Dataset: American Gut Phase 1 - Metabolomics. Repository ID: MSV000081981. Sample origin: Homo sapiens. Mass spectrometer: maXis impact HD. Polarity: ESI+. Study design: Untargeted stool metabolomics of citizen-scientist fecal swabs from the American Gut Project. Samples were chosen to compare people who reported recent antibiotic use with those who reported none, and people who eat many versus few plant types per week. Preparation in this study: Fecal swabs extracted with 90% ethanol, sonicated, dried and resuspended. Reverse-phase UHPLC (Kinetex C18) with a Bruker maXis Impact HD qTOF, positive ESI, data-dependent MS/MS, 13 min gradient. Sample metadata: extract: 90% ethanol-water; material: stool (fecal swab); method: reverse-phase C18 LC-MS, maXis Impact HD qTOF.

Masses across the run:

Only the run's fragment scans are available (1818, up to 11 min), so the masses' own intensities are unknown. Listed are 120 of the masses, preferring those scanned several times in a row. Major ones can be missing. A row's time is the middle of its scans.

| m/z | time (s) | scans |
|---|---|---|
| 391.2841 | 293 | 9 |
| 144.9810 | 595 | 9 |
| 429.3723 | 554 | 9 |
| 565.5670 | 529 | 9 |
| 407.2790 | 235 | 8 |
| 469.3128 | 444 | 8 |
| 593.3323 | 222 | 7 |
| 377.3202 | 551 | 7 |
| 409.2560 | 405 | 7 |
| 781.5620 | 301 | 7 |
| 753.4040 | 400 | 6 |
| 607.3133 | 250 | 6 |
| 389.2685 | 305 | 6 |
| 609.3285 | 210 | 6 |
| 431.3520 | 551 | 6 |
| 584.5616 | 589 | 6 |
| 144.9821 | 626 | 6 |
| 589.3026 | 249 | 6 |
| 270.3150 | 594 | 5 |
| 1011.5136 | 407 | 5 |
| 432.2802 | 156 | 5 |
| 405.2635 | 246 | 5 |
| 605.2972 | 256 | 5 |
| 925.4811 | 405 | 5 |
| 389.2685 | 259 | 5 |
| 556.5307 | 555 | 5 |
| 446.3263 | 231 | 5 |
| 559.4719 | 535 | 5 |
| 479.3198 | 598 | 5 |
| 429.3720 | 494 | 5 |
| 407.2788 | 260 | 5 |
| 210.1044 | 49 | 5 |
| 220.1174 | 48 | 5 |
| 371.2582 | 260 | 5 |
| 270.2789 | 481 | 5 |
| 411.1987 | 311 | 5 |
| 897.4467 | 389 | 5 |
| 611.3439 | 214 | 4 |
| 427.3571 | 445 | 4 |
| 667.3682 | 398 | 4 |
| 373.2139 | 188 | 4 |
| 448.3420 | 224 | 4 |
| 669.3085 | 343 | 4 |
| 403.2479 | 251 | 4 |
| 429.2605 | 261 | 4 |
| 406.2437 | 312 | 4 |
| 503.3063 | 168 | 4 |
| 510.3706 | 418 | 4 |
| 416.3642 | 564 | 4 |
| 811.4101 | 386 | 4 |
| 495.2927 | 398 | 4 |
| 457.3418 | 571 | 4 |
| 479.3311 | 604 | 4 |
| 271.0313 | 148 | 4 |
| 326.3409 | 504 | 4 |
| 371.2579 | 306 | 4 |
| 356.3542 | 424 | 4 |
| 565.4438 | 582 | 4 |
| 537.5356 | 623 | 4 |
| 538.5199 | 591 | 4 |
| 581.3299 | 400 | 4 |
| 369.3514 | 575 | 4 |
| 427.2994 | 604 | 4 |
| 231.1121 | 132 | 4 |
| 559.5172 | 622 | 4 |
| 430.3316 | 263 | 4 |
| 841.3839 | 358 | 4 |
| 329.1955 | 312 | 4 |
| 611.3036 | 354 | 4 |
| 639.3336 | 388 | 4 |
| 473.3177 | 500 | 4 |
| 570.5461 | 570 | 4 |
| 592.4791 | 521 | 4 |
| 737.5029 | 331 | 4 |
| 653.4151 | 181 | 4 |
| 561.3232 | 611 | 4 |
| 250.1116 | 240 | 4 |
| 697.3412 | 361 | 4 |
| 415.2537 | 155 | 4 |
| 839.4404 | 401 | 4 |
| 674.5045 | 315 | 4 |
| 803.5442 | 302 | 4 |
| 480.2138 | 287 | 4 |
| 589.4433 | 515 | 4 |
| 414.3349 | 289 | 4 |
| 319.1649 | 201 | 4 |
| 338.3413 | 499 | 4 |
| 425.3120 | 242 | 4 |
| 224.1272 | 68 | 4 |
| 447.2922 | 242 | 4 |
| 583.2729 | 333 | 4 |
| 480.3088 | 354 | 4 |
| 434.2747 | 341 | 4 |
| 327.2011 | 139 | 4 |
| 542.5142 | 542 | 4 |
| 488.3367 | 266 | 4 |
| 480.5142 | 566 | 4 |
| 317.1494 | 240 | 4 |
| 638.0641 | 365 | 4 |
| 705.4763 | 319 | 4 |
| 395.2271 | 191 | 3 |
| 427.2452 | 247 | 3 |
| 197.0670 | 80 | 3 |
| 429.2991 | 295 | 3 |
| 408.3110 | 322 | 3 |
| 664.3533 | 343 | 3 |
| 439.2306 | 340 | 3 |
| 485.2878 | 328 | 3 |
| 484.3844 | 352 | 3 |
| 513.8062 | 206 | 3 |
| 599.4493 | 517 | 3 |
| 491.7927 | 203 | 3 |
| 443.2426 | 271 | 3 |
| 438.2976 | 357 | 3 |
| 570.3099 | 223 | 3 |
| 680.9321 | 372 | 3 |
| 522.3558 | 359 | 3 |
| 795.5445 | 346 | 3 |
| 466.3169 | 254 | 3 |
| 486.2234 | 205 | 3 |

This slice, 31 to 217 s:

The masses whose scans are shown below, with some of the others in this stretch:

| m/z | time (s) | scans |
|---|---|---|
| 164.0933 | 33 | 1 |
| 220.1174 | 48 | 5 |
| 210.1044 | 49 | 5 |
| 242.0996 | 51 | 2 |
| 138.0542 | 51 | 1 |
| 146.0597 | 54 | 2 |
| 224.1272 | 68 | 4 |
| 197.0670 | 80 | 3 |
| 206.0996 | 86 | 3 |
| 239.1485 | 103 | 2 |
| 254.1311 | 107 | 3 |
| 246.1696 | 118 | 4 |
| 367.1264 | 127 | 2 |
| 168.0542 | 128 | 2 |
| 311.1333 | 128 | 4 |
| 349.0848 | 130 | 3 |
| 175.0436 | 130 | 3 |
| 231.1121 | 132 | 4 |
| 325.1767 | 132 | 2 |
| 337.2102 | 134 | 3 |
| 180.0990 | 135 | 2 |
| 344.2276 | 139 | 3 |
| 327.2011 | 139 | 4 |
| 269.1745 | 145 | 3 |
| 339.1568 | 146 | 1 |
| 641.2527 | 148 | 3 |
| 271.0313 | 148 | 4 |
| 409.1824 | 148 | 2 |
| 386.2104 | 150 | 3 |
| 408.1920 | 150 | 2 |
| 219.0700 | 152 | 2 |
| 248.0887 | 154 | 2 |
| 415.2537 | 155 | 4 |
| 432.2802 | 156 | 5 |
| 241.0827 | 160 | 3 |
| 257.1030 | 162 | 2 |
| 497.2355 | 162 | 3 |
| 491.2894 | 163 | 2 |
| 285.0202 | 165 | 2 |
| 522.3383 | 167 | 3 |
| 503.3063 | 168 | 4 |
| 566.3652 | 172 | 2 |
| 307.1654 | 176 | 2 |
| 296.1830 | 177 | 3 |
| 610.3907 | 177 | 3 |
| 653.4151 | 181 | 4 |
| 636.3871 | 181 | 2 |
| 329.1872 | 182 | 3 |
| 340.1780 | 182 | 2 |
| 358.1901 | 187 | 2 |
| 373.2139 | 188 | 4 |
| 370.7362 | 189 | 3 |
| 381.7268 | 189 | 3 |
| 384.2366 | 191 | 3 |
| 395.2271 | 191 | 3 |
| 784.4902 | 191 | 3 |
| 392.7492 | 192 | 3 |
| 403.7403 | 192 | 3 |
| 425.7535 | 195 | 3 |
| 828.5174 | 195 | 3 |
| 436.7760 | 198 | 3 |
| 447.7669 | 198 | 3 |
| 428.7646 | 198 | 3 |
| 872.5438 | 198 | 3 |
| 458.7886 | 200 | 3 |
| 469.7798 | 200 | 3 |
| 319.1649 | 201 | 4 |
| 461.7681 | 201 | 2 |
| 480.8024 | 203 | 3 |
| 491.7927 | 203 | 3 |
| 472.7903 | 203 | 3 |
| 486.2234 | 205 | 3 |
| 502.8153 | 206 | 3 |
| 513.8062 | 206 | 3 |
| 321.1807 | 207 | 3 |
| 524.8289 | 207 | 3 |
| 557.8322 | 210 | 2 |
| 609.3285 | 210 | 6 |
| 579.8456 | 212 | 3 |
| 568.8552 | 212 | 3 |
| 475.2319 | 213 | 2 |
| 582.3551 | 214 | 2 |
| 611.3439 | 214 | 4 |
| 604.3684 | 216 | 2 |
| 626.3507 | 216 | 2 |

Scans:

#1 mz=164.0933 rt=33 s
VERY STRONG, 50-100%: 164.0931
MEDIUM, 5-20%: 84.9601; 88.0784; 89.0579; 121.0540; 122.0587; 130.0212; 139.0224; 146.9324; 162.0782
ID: Tentative composition C7H10N5+.

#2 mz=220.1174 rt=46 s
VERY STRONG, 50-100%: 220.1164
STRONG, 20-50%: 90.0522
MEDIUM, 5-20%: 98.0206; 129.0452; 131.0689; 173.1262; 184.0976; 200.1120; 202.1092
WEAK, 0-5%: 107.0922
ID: The ion is C9H18NO5+.

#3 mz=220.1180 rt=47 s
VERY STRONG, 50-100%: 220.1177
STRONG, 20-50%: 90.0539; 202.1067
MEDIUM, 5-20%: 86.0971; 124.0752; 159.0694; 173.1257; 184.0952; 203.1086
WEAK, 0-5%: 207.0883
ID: Tentatively pantothenic acid, CC(C)(CO)C(O)C(=O)NCCC(=O)O (C9H17NO5, [M+H]+). (p = 0.58).
Ranked candidates for C9H17NO5 [M+H]+:
- pantothenic acid, CC(C)(CO)C(O)C(=O)NCCC(=O)O (0.58)
- 2-[(2,4-dihydroxy-3,3-dimethylbutanoyl)amino]propanoic acid, CC(NC(=O)C(O)C(C)(C)CO)C(=O)O (0.05)
- not listed (0.37)
Peak assignments:
- 90.0539 C3H8NO2+
- 124.0752 C7H10NO+
- 184.0952 C9H14NO3+ (loss of 2 H2O)
- 202.1067 C9H16NO4+ (loss of H2O)
- 220.1177 C9H18NO5+ (precursor)

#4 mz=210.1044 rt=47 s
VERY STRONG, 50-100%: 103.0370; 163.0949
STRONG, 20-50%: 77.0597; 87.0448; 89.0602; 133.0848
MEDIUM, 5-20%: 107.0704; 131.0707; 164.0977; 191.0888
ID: No formula scored well. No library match.

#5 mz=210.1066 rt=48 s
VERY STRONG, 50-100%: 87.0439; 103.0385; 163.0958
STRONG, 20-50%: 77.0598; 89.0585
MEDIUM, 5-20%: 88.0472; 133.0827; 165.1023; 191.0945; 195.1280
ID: Low-mass fragments fit 103.0385 C4H7O3+, 77.0598 C3H9O2+. No formula scored well. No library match.

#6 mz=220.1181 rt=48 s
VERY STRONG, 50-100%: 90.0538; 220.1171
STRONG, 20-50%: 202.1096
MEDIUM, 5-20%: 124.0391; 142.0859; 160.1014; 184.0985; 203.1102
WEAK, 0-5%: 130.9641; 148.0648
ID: Tentatively pantothenic acid, CC(C)(CO)C(O)C(=O)NCCC(=O)O (C9H17NO5, [M+H]+). (p = 0.58).
Ranked candidates for C9H17NO5 [M+H]+:
- pantothenic acid, CC(C)(CO)C(O)C(=O)NCCC(=O)O (0.58)
- not listed (0.42)
Peak assignments:
- 90.0538 C3H8NO2+
- 124.0391 C6H6NO2+
- 142.0859 C7H12NO2+ (loss of C2H6O3)
- 220.1171 C9H18NO5+ (precursor)

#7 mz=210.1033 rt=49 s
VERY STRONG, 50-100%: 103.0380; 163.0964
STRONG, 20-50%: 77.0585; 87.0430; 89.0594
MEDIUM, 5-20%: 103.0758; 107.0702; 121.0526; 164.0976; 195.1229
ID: No formula scored well. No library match.

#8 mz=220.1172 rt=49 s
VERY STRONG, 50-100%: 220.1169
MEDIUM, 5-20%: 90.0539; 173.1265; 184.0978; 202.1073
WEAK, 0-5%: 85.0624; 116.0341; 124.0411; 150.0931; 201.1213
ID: Tentatively pantothenic acid, CC(C)(CO)C(O)C(=O)NCCC(=O)O (C9H17NO5, [M+H]+).

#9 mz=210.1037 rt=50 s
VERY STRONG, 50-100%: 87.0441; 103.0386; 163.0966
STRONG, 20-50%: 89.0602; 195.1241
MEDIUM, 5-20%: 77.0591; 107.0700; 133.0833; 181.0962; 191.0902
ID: No formula scored well. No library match.

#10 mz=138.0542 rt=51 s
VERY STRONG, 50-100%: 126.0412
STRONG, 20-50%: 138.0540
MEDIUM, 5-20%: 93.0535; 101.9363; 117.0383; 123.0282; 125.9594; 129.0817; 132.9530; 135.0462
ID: The ion is C7H8NO2+. This scan alone may not settle the call. Much of the strong signal is not assigned to this ion.

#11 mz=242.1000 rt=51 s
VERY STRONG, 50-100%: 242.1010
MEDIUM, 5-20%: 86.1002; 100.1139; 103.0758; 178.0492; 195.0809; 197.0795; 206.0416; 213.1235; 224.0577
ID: Elutes with scan 3, and the two masses fit one molecule, C9H17NO5, as [M+H]+ there and [M+Na]+ here. Going by this scan only: No formula scored well. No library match.

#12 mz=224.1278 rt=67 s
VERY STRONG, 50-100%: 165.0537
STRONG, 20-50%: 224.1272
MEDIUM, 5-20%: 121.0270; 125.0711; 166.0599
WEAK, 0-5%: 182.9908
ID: The ion is C12H18NO3+. This scan alone may not settle the call. (p = 0.98).
Peak assignments:
- 121.0270 C7H5O2+
- 165.0537 C9H9O3+ (loss of C3H9N)
- 224.1272 C12H18NO3+ (precursor)

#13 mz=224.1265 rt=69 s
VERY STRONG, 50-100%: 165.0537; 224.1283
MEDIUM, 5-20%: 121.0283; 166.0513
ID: Tentative composition C12H18NO3+. (p = 0.89). Likely class: Benzene and substituted derivatives.
Peak assignments:
- 121.0283 C7H5O2+
- 165.0537 C9H9O3+ (loss of C3H9N)
- 224.1283 C12H18NO3+ (precursor)

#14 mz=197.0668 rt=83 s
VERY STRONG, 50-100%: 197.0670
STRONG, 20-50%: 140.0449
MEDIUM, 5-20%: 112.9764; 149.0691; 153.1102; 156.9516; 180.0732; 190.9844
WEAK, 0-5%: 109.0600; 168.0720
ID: Likely formula C7H8N4O3 ([M+H]+, ion C7H9N4O3+).

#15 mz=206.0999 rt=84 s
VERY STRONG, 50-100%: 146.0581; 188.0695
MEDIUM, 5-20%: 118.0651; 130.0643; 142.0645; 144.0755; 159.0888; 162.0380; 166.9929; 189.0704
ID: Low-mass fragments fit 144.0755 C5H10N3O2+, 130.0643 C9H8N+, 118.0651 C8H8N+. No formula scored well. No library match.

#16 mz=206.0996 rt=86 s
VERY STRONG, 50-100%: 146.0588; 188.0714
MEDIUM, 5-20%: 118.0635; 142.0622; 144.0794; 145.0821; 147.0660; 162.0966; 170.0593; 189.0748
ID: Low-mass fragments fit 144.0794 C10H10N+. No formula scored well. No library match.

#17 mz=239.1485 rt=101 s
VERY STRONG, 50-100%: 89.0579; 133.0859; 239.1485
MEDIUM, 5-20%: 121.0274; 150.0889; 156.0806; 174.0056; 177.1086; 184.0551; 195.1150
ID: The ion is C10H23O6+. This scan alone may not settle the call.

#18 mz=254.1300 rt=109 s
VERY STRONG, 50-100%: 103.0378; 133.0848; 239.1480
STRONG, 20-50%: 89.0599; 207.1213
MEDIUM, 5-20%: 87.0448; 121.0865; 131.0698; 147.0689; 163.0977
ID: No formula scored well. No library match.

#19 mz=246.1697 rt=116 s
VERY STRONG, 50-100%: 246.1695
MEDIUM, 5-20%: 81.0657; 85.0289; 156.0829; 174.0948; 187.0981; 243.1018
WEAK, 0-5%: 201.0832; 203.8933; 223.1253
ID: The ion is C12H24NO4+. This scan alone may not settle the call.

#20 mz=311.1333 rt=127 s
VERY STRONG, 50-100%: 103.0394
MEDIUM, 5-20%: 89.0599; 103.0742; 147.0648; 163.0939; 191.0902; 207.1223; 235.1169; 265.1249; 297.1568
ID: Tentative composition C12H23O9+. (p = 0.68).
Ranked candidates for C12H22O9 [M+H]+:
- O=CC(O)CC(OC1CC(O)C(O)C(CO)O1)C(O)CO (0.10)
- COC(=O)OCCOCCOCCOCCOC(=O)OC (0.07)
- not listed (0.83)
Peak assignments:
- 89.0599 C4H9O2+
- 103.0394 C4H7O3+
- 103.0742 C5H11O2+
- 147.0648 C6H11O4+
- 191.0902 C8H15O5+
- 207.1223 C9H19O5+
- 235.1169 C10H19O6+ (loss of C2H4O3)

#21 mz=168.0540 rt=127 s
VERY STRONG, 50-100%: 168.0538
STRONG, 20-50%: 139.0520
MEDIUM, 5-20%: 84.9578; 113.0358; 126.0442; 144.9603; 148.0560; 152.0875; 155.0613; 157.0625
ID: Mass differences fit C2H2O to 126.0442. No formula scored well. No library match.

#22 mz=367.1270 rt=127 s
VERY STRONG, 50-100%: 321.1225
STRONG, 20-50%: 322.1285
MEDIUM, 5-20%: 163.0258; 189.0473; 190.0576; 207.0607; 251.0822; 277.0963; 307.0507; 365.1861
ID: Tentative composition C20H19N2O5+. This scan alone may not settle the call. (p = 0.81).
Peak assignments:
- 163.0258 C8H5NO3+•
- 277.0963 C17H13N2O2+ (loss of C3H6O3)
- 321.1225 C19H17N2O3+ (loss of CH2O2)

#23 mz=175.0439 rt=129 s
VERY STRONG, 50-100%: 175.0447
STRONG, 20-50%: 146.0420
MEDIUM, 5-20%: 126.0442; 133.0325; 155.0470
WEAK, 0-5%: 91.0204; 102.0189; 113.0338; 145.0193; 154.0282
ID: Mass differences fit C2H2O to 133.0325. No formula scored well. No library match.

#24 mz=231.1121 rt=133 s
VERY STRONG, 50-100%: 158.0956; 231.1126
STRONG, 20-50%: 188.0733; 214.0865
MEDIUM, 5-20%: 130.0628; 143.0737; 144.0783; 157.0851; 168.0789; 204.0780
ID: [M+H]+ of C13H14N2O2, probably Tetrahydroharman-3-carboxylic acid, CC1NC(C(=O)O)Cc2c1[nH]c1ccccc21. (p = 0.77). Likely class: Harmala alkaloids. This scan alone may not settle the call.
Ranked candidates for C13H14N2O2 [M+H]+:
- Tetrahydroharman-3-carboxylic acid, CC1NC(C(=O)O)Cc2c1[nH]c1ccccc21 (0.77)
- not listed (0.23)
Peak assignments:
- 158.0956 C11H12N+ (loss of C2H3NO2)
- 231.1126 C13H15N2O2+ (precursor)

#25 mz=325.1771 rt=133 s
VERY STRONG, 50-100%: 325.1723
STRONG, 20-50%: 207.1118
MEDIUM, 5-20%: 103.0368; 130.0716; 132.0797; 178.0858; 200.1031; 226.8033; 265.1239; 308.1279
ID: Tentative composition C16H25N2O5+. This scan alone may not settle the call.

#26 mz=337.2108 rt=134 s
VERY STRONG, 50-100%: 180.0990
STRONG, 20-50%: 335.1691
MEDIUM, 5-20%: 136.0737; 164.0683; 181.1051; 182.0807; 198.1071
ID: Tentative composition C16H30N2NaO4+. This scan alone may not settle the call. (p = 0.78).
Peak assignments:
- 164.0683 C7H11NNaO2+
- 180.0990 C8H15NNaO2+
- 182.0807 C9H12NO3+

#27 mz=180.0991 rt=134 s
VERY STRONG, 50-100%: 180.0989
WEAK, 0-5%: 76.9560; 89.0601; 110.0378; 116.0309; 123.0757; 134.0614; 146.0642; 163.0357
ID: The ion is C8H15NNaO2+. This scan alone may not settle the call.

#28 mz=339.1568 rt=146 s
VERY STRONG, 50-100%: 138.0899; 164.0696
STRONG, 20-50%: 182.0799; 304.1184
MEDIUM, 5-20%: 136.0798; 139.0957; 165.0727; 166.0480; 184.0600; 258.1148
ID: Mass differences fit H2O + NH3 to 304.1184. No formula scored well. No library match.

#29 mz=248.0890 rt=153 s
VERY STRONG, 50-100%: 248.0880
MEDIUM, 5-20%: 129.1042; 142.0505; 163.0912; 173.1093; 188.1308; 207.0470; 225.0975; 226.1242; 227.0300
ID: The ion is C11H15NNaO4+. Another ion of the same compound would help confirm this.

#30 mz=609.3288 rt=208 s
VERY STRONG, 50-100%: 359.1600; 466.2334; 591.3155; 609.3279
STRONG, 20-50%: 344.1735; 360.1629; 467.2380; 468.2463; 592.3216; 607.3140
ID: Likely formula C33H44N4O7 ([M+H]+, ion C33H45N4O7+). (p = 0.97). Likely class: Tetrapyrroles and derivatives.
Peak assignments:
- 344.1735 C22H22N3O+
- 359.1600 C19H23N2O5+
- 467.2380 C26H33N3O5+•
- 468.2463 C26H34N3O5+
- 591.3155 C33H43N4O6+ (loss of H2O)
- 609.3279 C33H45N4O7+ (precursor)

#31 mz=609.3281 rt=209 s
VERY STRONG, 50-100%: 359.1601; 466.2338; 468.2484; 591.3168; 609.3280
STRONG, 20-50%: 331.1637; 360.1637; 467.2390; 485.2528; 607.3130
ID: Likely formula C33H44N4O7 ([M+H]+, ion C33H45N4O7+). (p = 0.97). Likely class: Tetrapyrroles and derivatives.
Peak assignments:
- 331.1637 C18H23N2O4+
- 359.1601 C19H23N2O5+
- 485.2528 C28H37O7+
- 591.3168 C33H43N4O6+ (loss of H2O)
- 609.3280 C33H45N4O7+ (precursor)

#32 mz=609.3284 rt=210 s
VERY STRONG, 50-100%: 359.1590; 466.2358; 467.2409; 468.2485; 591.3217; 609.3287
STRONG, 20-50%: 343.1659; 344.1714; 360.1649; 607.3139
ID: Likely formula C33H44N4O7 ([M+H]+, ion C33H45N4O7+). (p = 0.97). Likely class: Tetrapyrroles and derivatives.
Peak assignments:
- 344.1714 C19H24N2O4+•
- 359.1590 C19H23N2O5+
- 466.2358 C31H32NO3+
- 467.2409 C28H35O6+
- 609.3287 C33H45N4O7+ (precursor)

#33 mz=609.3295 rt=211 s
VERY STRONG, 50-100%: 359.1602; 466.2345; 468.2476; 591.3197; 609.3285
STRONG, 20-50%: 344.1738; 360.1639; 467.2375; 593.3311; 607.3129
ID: Likely formula C33H44N4O7 ([M+H]+, ion C33H45N4O7+). (p = 0.96). Likely class: Tetrapyrroles and derivatives.
Peak assignments:
- 344.1738 C22H22N3O+
- 359.1602 C19H23N2O5+
- 466.2345 C31H32NO3+
- 467.2375 C26H33N3O5+•
- 468.2476 C26H34N3O5+
- 609.3285 C33H45N4O7+ (precursor)

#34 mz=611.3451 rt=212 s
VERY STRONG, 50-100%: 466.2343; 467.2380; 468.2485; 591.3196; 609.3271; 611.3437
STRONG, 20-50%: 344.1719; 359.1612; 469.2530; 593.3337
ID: Likely formula C33H46N4O7 ([M+H]+, ion C33H47N4O7+). (p = 0.94). Likely class: Tetrapyrroles and derivatives.
Ranked candidates for C33H46N4O7 [M+H]+:
- CCC1C(C=C2NC(Cc3[nH]c(CC4NC(=O)C(C(C)O)=C4C)c(C)c3CCC(=O)O)=C(CCC(=O)O)C2C)NC(=O)C1C (0.07)
- CC=C1C(O)NC(Cc2[nH]c(C=c3[nH]c(=C(O)C4NC(=O)C(C)C4CC)c(C)c3CCC(=O)O)c(CCC(=O)O)c2C)C1C (0.05)
- not listed (0.88)
Peak assignments:
- 344.1719 C19H24N2O4+•
- 466.2343 C31H32NO3+
- 467.2380 C26H33N3O5+•
- 593.3337 C33H45N4O6+ (loss of H2O)
- 611.3437 C33H47N4O7+ (precursor)

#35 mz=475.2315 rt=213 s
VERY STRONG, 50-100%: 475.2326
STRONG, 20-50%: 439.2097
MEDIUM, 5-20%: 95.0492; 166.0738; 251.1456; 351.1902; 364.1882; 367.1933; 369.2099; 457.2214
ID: Mass differences fit 2 H2O to 439.2097. Low-mass fragments fit 95.0492 C6H7O+. No formula scored well. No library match.

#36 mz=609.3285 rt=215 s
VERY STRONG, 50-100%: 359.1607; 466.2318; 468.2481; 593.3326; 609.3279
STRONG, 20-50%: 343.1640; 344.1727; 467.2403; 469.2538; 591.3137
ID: Likely formula C33H44N4O7 ([M+H]+, ion C33H45N4O7+). (p = 0.91). Likely class: Tetrapyrroles and derivatives.
Ranked candidates for C33H44N4O7 [M+H]+:
- C=CC1=C(C)C(Cc2[nH]c(Cc3[nH]c(CC4NC(=O)C(C)C4CCO)c(C)c3CCC(=O)O)c(CCC(=O)O)c2C)NC1=O (0.15)
- C=CC1=C(C)C(C(O)C2NC(=Cc3[nH]c(CC4NC(=O)C(C)C4CC)c(C)c3CCC(=O)O)C(CCC(=O)O)=C2C)NC1=O (in silico) (0.03)
- not listed (0.82)
Peak assignments:
- 343.1640 C19H23N2O4+
- 344.1727 C22H22N3O+
- 466.2318 C26H32N3O5+
- 467.2403 C28H35O6+
- 468.2481 C26H34N3O5+
- 591.3137 C33H43N4O6+ (loss of H2O)
- 609.3279 C33H45N4O7+ (precursor)

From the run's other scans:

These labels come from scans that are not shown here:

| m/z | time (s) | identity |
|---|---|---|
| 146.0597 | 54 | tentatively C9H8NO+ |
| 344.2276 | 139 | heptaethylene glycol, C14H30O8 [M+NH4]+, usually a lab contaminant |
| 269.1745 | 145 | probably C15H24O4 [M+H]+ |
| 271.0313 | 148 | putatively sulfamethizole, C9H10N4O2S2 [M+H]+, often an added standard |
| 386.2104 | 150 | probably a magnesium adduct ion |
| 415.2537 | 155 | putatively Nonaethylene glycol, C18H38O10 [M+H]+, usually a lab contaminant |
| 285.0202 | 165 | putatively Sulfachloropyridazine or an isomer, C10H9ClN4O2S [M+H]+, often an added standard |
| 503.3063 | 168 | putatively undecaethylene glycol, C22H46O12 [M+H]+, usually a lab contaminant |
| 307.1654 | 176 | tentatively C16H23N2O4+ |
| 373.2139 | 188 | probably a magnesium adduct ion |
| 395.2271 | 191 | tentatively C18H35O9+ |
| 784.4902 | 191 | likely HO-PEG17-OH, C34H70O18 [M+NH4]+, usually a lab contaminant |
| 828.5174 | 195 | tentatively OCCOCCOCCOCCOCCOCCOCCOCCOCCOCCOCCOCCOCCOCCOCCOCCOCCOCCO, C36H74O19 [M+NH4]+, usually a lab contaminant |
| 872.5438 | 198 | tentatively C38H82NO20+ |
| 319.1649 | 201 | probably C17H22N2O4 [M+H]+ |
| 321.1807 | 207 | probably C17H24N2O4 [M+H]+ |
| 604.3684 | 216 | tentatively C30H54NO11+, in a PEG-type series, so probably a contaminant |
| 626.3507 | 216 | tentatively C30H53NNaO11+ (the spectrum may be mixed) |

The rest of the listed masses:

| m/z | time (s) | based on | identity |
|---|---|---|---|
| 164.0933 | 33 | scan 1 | tentatively C7H10N5+ |
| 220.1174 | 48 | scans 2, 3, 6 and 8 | tentatively pantothenic acid, C9H17NO5 [M+H]+ |
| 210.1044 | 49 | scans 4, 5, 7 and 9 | no label |
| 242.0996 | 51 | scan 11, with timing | probably [M+Na]+ of the molecule that gives 220.1174 (tentatively pantothenic acid) |
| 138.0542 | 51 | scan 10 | probably C7H8NO2+ (the spectrum may be mixed) |
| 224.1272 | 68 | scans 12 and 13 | probably C12H18NO3+ |
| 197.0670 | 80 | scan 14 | probably C7H8N4O3 [M+H]+ |
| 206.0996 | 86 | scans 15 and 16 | no label |
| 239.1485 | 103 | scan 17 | probably C10H23O6+ |
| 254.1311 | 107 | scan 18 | no label |
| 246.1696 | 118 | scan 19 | probably C12H24NO4+ |
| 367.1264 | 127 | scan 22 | tentatively C20H19N2O5+ |
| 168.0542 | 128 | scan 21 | no label |
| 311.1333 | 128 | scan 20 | tentatively C12H23O9+ |
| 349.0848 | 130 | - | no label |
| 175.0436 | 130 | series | likely an ethoxylated polymer, one of a series 44.026 Da apart in neutral mass |
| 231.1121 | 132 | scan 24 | likely Tetrahydroharman-3-carboxylic acid, C13H14N2O2 [M+H]+ |
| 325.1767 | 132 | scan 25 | tentatively C16H25N2O5+ |
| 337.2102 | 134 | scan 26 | tentatively C16H30N2NaO4+ |
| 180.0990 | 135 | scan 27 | probably C8H15NNaO2+ |
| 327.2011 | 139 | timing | probably [M+H]+ of the molecule that gives 344.2276 (heptaethylene glycol), usually a lab contaminant |
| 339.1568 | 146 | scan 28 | no label |
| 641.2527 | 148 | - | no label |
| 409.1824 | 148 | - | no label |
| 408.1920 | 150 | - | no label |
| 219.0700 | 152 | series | likely an ethoxylated polymer, one of a series 44.026 Da apart in neutral mass |
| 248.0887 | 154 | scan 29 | probably C11H15NNaO4+ |
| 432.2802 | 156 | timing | probably [M+NH4]+ of the molecule that gives 415.2537 (putatively Nonaethylene glycol), usually a lab contaminant |
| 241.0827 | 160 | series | likely an ethoxylated polymer, one of a series 44.026 Da apart in neutral mass |
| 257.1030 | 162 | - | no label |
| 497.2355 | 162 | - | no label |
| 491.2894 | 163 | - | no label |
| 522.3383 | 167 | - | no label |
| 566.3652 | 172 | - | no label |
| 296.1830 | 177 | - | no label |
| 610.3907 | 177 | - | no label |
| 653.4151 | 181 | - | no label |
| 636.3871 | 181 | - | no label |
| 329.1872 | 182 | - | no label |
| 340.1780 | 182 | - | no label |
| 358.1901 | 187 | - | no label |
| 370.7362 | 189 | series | likely an ethoxylated polymer, one of a series 44.026 Da apart in neutral mass |
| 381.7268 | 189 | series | likely an ethoxylated polymer, one of a series 44.026 Da apart in neutral mass |
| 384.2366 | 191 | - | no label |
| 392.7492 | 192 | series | likely an ethoxylated polymer, one of a series 44.026 Da apart in neutral mass |
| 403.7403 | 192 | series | likely an ethoxylated polymer, one of a series 44.026 Da apart in neutral mass |
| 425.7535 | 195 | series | likely an ethoxylated polymer, one of a series 44.026 Da apart in neutral mass |
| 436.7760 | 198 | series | likely an ethoxylated polymer, one of a series 44.026 Da apart in neutral mass |
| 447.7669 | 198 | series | likely an ethoxylated polymer, one of a series 44.026 Da apart in neutral mass |
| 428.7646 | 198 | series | likely an ethoxylated polymer, one of a series 44.026 Da apart in neutral mass |
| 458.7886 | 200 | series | likely an ethoxylated polymer, one of a series 44.026 Da apart in neutral mass |
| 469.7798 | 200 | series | likely an ethoxylated polymer, one of a series 44.026 Da apart in neutral mass |
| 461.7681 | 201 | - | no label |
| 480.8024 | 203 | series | likely an ethoxylated polymer, one of a series 44.026 Da apart in neutral mass |
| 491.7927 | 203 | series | likely an ethoxylated polymer, one of a series 44.026 Da apart in neutral mass |
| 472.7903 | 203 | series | likely an ethoxylated polymer, one of a series 44.026 Da apart in neutral mass |
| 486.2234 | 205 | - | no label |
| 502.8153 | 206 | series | likely an ethoxylated polymer, one of a series 44.026 Da apart in neutral mass |
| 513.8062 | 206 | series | likely an ethoxylated polymer, one of a series 44.026 Da apart in neutral mass |
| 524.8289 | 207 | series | likely an ethoxylated polymer, one of a series 44.026 Da apart in neutral mass |
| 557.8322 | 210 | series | likely an ethoxylated polymer, one of a series 44.026 Da apart in neutral mass |
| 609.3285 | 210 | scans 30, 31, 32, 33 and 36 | probably C33H44N4O7 [M+H]+ |
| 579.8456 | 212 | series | likely an ethoxylated polymer, one of a series 44.026 Da apart in neutral mass |
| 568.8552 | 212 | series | likely an ethoxylated polymer, one of a series 44.026 Da apart in neutral mass |
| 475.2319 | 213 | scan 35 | no label |
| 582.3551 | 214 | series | likely an ethoxylated polymer, one of a series 44.026 Da apart in neutral mass |
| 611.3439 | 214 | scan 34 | probably C33H46N4O7 [M+H]+ |

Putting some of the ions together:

- At 48 s, 2 masses probably come from one molecule, tentatively pantothenic acid (C9H17NO5): 220.1174 [M+H]+ and 242.0996 [M+Na]+.
- At 139 s, 2 masses probably come from one molecule, heptaethylene glycol (C14H30O8), usually a lab contaminant: 344.2276 [M+NH4]+ and 327.2011 [M+H]+.
- At 155 s, 2 masses probably come from one molecule, putatively Nonaethylene glycol (C18H38O10), usually a lab contaminant: 415.2537 [M+H]+ and 432.2802 [M+NH4]+.